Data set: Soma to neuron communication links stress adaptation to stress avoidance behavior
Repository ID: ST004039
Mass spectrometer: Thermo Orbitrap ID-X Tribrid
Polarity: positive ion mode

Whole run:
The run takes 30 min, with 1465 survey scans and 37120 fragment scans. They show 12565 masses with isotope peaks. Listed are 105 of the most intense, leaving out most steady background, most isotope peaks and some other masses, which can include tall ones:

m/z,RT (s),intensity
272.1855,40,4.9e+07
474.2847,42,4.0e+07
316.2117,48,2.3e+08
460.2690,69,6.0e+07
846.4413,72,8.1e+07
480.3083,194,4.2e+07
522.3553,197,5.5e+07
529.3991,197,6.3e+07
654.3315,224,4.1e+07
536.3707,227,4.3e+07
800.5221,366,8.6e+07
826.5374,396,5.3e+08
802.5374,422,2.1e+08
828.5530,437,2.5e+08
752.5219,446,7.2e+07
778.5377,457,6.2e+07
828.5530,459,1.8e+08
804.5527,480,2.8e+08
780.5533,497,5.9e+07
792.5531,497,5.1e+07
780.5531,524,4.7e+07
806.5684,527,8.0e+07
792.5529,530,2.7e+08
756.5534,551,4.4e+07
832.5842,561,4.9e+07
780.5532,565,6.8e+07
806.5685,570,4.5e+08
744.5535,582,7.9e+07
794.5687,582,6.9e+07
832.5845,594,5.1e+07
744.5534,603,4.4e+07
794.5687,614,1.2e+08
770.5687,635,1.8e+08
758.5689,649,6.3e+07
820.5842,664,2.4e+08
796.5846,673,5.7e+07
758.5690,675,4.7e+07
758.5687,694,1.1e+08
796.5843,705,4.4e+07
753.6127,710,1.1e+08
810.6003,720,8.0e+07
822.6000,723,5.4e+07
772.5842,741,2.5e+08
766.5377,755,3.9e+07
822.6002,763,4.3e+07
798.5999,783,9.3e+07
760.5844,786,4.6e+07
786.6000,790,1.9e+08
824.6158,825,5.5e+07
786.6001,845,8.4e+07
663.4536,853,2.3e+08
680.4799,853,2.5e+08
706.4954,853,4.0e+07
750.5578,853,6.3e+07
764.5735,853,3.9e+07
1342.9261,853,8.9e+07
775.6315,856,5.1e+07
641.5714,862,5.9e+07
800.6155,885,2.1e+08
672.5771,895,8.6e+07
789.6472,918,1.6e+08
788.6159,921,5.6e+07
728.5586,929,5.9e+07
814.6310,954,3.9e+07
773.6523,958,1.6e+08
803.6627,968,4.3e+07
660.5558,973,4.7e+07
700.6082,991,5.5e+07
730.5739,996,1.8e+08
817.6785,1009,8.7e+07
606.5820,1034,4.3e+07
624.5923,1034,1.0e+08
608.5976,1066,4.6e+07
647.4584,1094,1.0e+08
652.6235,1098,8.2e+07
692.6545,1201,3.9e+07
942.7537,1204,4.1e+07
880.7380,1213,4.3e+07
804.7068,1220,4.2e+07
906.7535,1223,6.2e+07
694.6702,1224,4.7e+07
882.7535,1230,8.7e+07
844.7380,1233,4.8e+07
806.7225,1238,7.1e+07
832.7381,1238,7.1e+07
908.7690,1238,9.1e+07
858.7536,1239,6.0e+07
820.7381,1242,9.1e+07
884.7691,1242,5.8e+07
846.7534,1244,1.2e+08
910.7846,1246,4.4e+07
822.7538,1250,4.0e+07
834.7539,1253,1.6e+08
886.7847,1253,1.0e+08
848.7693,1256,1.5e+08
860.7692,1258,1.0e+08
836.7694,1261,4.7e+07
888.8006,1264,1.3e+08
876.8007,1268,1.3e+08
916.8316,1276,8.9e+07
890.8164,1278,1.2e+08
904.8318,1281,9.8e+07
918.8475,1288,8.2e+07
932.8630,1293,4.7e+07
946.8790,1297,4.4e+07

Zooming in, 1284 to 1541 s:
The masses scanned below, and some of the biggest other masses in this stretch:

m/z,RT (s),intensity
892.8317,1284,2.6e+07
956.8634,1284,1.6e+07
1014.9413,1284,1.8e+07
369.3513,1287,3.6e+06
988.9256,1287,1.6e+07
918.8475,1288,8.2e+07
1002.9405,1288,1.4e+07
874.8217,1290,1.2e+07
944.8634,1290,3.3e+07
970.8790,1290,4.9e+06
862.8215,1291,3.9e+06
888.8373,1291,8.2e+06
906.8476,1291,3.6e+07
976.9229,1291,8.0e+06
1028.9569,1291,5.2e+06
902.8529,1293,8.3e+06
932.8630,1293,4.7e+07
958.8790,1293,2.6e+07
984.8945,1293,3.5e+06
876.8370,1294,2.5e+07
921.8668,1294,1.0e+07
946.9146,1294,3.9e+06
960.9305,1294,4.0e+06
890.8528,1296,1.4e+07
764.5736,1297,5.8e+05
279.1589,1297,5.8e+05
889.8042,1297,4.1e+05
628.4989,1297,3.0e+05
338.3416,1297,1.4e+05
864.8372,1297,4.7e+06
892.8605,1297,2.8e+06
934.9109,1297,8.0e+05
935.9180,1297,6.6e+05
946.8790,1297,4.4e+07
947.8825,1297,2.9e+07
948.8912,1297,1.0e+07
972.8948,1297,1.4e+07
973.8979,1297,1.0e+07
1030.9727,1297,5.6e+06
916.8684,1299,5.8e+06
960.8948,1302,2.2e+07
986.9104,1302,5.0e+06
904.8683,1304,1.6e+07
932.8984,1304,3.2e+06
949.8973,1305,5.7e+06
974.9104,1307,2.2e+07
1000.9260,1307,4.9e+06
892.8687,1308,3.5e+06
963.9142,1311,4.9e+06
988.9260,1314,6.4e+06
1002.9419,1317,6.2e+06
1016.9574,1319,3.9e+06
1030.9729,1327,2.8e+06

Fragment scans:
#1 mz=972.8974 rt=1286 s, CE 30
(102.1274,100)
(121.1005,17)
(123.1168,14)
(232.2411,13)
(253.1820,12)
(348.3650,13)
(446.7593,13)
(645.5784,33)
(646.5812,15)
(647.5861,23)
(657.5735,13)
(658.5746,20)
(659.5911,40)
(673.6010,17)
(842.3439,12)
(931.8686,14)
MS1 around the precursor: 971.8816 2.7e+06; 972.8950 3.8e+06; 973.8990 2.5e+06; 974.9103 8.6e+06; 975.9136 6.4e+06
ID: Tentative composition C62H118NO6+.
Assigned peaks: 121.1005 C9H13+; 123.1168 C9H15+; 253.1820 C18H23N+•; 645.5784 C42H77O4+; 658.5746 C42H76NO4+; 931.8686 C60H115O6+ (loss of C2H3N)

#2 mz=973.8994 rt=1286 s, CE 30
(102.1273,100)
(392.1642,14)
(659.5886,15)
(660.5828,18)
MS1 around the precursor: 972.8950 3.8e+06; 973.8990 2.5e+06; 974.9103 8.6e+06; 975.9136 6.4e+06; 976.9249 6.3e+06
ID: Tentative composition C62H118NO6+. Likely class: Glycerolipids. The selected precursor is its M+1 isotope peak.

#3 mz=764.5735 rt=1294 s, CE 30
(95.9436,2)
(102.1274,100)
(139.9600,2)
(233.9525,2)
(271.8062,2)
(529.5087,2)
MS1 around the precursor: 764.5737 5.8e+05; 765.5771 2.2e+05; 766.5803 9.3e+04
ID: Tentative composition C37H82NO14+. Another ion of the same compound would help confirm this.
Assigned peaks: 102.1274 C6H16N+

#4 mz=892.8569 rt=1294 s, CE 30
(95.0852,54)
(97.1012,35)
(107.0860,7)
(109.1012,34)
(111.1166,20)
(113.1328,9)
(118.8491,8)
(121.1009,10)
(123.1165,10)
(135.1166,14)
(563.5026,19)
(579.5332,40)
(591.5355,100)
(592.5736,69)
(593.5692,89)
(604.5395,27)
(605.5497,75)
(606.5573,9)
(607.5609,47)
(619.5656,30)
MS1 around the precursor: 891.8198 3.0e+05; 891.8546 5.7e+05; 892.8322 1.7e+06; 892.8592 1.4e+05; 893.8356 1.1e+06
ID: Tentative composition C57H112NO5+. Likely class: Glycerolipids. The selected precursor is its M+2 isotope peak. The spectrum may be mixed.

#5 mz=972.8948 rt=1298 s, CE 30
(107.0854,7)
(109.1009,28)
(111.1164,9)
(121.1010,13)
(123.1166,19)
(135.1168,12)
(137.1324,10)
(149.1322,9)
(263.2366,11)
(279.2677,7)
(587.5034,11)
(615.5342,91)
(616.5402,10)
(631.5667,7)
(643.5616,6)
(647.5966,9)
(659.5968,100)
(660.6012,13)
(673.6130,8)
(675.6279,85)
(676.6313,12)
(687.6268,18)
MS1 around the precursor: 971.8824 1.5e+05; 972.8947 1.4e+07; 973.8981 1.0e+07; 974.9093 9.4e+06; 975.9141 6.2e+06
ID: Lipid: TG 59:3 (C62H114O6, [M+NH4]+). Only the total of carbons and double bonds is known.
Assigned peaks: 107.0854 C8H11+; 109.1009 C8H13+; 111.1164 C8H15+; 121.1010 C9H13+; 123.1166 C9H15+; 135.1168 C10H15+; 137.1324 C10H17+; 149.1322 C11H17+; 263.2366 C18H31O+; 279.2677 C19H35O+; 587.5034 C38H67O4+; 615.5342 C40H71O4+; 647.5966 C42H79O4+; 659.5968 C43H79O4+; 673.6130 C44H81O4+; 675.6279 C44H83O4+; 687.6268 C45H83O4+

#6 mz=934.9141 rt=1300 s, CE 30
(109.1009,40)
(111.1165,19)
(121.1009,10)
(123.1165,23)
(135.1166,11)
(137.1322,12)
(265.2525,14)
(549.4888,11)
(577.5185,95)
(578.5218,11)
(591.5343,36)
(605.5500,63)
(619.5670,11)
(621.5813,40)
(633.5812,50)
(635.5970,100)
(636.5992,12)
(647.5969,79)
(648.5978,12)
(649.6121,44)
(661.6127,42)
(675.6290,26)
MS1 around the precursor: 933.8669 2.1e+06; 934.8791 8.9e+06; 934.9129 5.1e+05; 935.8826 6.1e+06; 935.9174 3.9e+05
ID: Fragments with one fitting formula: 137.1322 C10H17+, 135.1166 C10H15+, 123.1165 C9H15+, 121.1009 C9H13+, 111.1165 C8H15+, 109.1009 C8H13+. No confident formula. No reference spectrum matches. The spectrum may be mixed.

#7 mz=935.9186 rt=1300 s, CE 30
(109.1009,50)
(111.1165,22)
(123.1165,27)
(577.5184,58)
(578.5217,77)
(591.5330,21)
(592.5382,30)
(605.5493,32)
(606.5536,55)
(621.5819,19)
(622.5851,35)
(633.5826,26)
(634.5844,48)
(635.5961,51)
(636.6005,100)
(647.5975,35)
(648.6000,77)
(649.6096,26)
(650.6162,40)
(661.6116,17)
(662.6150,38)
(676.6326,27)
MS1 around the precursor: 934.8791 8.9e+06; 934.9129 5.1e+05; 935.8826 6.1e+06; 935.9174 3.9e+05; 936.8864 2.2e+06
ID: Fragments with one fitting formula: 123.1165 C9H15+, 111.1165 C8H15+, 109.1009 C8H13+. No confident formula. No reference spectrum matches. The spectrum may be mixed.

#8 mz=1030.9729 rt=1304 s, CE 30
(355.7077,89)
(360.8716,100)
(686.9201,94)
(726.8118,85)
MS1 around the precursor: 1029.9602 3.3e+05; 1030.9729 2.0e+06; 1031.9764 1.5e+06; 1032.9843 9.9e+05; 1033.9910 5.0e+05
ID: Tentative composition C66H128NO6+. Much of the strong signal is not assigned to this ion.

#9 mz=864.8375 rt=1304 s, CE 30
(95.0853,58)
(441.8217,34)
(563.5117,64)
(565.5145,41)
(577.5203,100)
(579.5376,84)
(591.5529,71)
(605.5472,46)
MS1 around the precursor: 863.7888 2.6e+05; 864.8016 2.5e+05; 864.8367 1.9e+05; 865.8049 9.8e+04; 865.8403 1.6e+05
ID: Ion formula C55H110NO5+; adduct and structure open. The spectrum may be mixed.

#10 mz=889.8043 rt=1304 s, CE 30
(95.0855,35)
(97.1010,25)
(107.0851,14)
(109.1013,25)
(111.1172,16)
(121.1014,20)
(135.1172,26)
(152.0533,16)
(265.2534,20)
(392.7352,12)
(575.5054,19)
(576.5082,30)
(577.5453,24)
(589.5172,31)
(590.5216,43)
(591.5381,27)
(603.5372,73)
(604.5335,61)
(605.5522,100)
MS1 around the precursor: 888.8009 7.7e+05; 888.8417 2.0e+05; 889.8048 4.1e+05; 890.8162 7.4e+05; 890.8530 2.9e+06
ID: Ion formula C56H106NO6+; adduct and structure open. The selected precursor is its M+1 isotope peak.

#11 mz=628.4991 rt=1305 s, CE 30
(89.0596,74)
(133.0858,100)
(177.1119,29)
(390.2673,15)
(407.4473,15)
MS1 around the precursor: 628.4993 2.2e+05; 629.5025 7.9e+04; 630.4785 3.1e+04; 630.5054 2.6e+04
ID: [M+NH4]+ of C32H66O10; a weak lead is CCCCCCCCCCCCCCOCCOCCOCCOCCOCCOCCOCCOCCOCCO or something close to it. Likely class: Organooxygen compounds.
Possible structures for C32H66O10 [M+NH4]+ (probability): CCCCCCCCCCCCCCOCCOCCOCCOCCOCCOCCOCCOCCOCCO: 0.40; CCCCCCCCOCCOCCOCCOCCOCCOCCOCCOCCOCCOCCCCCC: 0.05; CCCCCCCOCCOCCOCCOCCOCCOCCOCCOCCOCCOCCCCCCC: 0.04; none of these: 0.51
Assigned peaks: 89.0596 C4H9O2+; 133.0858 C6H13O3+; 177.1119 C8H17O4+

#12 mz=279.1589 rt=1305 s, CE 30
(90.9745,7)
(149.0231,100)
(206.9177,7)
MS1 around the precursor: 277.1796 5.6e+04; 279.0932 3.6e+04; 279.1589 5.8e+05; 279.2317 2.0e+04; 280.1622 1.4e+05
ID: Likely formula C16H22O4 ([M+H]+, ion C16H23O4+). Likely class: Benzene and substituted derivatives.
Assigned peaks: 149.0231 C8H5O3+ (loss of C8H18O)

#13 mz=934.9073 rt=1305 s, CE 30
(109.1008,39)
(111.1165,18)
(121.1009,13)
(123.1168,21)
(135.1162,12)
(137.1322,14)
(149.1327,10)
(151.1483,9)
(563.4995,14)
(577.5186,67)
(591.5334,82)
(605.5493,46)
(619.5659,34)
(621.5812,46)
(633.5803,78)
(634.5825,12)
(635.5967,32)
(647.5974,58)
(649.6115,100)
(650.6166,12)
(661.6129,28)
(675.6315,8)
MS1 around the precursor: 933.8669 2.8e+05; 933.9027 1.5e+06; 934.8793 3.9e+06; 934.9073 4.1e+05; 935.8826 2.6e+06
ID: Fragments with one fitting formula: 137.1322 C10H17+, 135.1162 C10H15+, 123.1168 C9H15+, 121.1009 C9H13+, 111.1165 C8H15+, 109.1008 C8H13+. No confident formula. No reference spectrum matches. The spectrum may be mixed.

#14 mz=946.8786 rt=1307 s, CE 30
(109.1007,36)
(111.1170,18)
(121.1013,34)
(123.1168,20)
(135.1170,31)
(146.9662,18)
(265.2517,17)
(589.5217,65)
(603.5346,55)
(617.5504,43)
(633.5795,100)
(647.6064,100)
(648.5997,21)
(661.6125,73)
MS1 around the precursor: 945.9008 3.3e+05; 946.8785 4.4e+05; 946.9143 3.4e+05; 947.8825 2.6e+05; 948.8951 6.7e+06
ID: [M+NH4]+ of TG 57:2, C60H112O6 (rule-based lipid annotation). Sum composition; the individual chains are not resolved.
Assigned peaks: 109.1007 C8H13+; 111.1170 C8H15+; 121.1013 C9H13+; 123.1168 C9H15+; 135.1170 C10H15+; 265.2517 C18H33O+; 603.5346 C39H71O4+; 617.5504 C40H73O4+; 633.5795 C41H77O4+; 661.6125 C43H81O4+

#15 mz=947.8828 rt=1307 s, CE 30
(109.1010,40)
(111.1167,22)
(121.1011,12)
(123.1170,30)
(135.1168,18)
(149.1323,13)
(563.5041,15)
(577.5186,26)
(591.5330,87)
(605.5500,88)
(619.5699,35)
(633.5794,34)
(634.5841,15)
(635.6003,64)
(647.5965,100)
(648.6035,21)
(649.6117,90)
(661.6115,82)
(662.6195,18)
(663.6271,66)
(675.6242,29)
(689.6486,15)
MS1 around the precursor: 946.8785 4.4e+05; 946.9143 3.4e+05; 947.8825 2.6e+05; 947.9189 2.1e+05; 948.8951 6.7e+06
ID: Tentative composition C60H116NO6+.

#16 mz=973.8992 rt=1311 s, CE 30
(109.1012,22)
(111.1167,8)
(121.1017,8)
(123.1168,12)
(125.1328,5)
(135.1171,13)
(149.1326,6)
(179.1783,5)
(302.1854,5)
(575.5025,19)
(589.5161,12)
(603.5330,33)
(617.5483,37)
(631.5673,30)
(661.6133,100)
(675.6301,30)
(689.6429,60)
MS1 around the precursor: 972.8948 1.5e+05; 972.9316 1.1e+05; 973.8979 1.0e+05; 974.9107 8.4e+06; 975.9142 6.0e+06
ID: Tentative composition C62H118NO6+.

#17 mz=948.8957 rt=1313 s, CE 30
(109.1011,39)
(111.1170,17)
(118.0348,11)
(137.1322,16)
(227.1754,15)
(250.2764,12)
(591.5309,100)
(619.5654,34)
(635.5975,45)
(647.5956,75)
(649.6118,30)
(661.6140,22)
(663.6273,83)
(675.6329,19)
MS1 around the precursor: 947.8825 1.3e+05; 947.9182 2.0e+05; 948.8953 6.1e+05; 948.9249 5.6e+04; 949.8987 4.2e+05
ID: Level 3: TG 57:1 | C60H114O6 | [M+NH4]+. Only the total of carbons and double bonds is known.
Assigned peaks: 109.1011 C8H13+; 111.1170 C8H15+; 137.1322 C10H17+; 619.5654 C40H75O4+; 635.5975 C41H79O4+; 647.5956 C42H79O4+; 649.6118 C42H81O4+; 663.6273 C43H83O4+

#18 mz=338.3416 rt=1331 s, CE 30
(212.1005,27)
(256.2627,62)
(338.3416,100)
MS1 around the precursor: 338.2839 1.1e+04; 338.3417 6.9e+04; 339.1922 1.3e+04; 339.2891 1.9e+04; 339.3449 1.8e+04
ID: Tentative composition C22H44NO+. This scan alone may not settle the call.
Possible structures for C22H43NO [M+H]+ (probability): N-cyclohexylhexadecanamide, CCCCCCCCCCCCCCCC(=O)NC1CCCCC1: 0.20; none of these: 0.80
Assigned peaks: 256.2627 C16H34NO+ (loss of C6H10); 338.3416 C22H44NO+ (precursor)

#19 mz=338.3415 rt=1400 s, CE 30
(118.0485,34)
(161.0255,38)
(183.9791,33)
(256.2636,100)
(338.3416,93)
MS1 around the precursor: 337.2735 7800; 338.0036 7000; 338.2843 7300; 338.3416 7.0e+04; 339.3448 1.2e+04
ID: Tentative composition C22H44NO+.

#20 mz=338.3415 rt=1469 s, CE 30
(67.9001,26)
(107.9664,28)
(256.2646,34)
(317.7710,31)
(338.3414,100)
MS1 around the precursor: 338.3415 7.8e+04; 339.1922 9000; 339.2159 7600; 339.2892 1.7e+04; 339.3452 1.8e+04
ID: Tentative composition C22H44NO+. This scan alone may not settle the call.

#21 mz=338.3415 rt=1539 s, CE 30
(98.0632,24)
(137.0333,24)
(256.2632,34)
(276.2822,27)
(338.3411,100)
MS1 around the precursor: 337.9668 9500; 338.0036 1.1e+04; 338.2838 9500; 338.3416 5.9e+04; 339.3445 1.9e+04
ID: Tentative composition C22H44NO+. The spectrum may be mixed.

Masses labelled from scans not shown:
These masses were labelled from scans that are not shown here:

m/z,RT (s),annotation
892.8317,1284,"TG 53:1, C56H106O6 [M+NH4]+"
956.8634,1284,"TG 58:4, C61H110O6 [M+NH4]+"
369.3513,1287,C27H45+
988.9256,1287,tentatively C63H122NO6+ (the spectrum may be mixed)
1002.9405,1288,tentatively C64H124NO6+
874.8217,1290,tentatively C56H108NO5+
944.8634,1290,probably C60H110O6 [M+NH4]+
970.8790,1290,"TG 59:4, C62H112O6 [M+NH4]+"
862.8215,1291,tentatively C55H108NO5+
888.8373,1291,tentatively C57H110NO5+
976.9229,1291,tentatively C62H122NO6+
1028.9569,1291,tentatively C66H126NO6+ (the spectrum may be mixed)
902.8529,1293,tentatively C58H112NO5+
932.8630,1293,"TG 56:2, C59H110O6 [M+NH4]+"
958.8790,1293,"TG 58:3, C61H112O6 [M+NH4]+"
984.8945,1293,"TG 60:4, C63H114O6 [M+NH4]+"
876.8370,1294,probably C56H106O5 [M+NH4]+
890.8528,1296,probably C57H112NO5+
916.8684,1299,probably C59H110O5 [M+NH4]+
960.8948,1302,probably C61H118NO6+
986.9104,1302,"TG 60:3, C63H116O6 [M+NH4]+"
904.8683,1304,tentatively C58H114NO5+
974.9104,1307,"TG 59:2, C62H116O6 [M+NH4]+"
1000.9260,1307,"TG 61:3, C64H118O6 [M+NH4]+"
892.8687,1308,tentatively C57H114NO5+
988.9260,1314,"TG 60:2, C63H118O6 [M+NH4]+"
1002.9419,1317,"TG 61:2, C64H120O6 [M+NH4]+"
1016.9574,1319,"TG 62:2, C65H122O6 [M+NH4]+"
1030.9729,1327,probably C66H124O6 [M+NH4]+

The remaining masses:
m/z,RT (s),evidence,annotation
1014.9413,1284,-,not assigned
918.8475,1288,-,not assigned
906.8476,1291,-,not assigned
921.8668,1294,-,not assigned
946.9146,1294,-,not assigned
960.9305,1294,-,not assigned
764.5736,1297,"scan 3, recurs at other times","tentatively C37H82NO14+ (perhaps background, or a peak's tail)"
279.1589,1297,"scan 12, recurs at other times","probably C16H22O4 [M+H]+ (perhaps background, or a peak's tail)"
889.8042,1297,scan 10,perhaps an isotope peak of C56H106NO6+
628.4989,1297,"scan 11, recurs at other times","tentatively CCCCCCCCCCCCCCOCCOCCOCCOCCOCCOCCOCCOCCOCCO or an isomer, C32H66O10 [M+NH4]+, usually a lab contaminant (perhaps background, or a peak's tail)"
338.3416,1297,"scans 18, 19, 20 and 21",tentatively C22H44NO+
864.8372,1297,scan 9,probably C55H110NO5+ (the spectrum may be mixed)
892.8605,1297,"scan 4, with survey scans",probably an isotope peak of 890.8528
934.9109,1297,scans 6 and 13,not assigned
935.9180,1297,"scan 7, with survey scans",probably an isotope peak of 934.9109
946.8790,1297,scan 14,"TG 57:2, C60H112O6 [M+NH4]+"
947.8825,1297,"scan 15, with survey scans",probably an isotope peak of 946.8790
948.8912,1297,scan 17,"TG 57:1, C60H114O6 [M+NH4]+"
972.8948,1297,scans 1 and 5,"TG 59:3, C62H114O6 [M+NH4]+"
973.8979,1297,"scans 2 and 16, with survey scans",probably an isotope peak of 972.8948
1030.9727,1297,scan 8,tentatively C66H128NO6+ (the spectrum may be mixed)
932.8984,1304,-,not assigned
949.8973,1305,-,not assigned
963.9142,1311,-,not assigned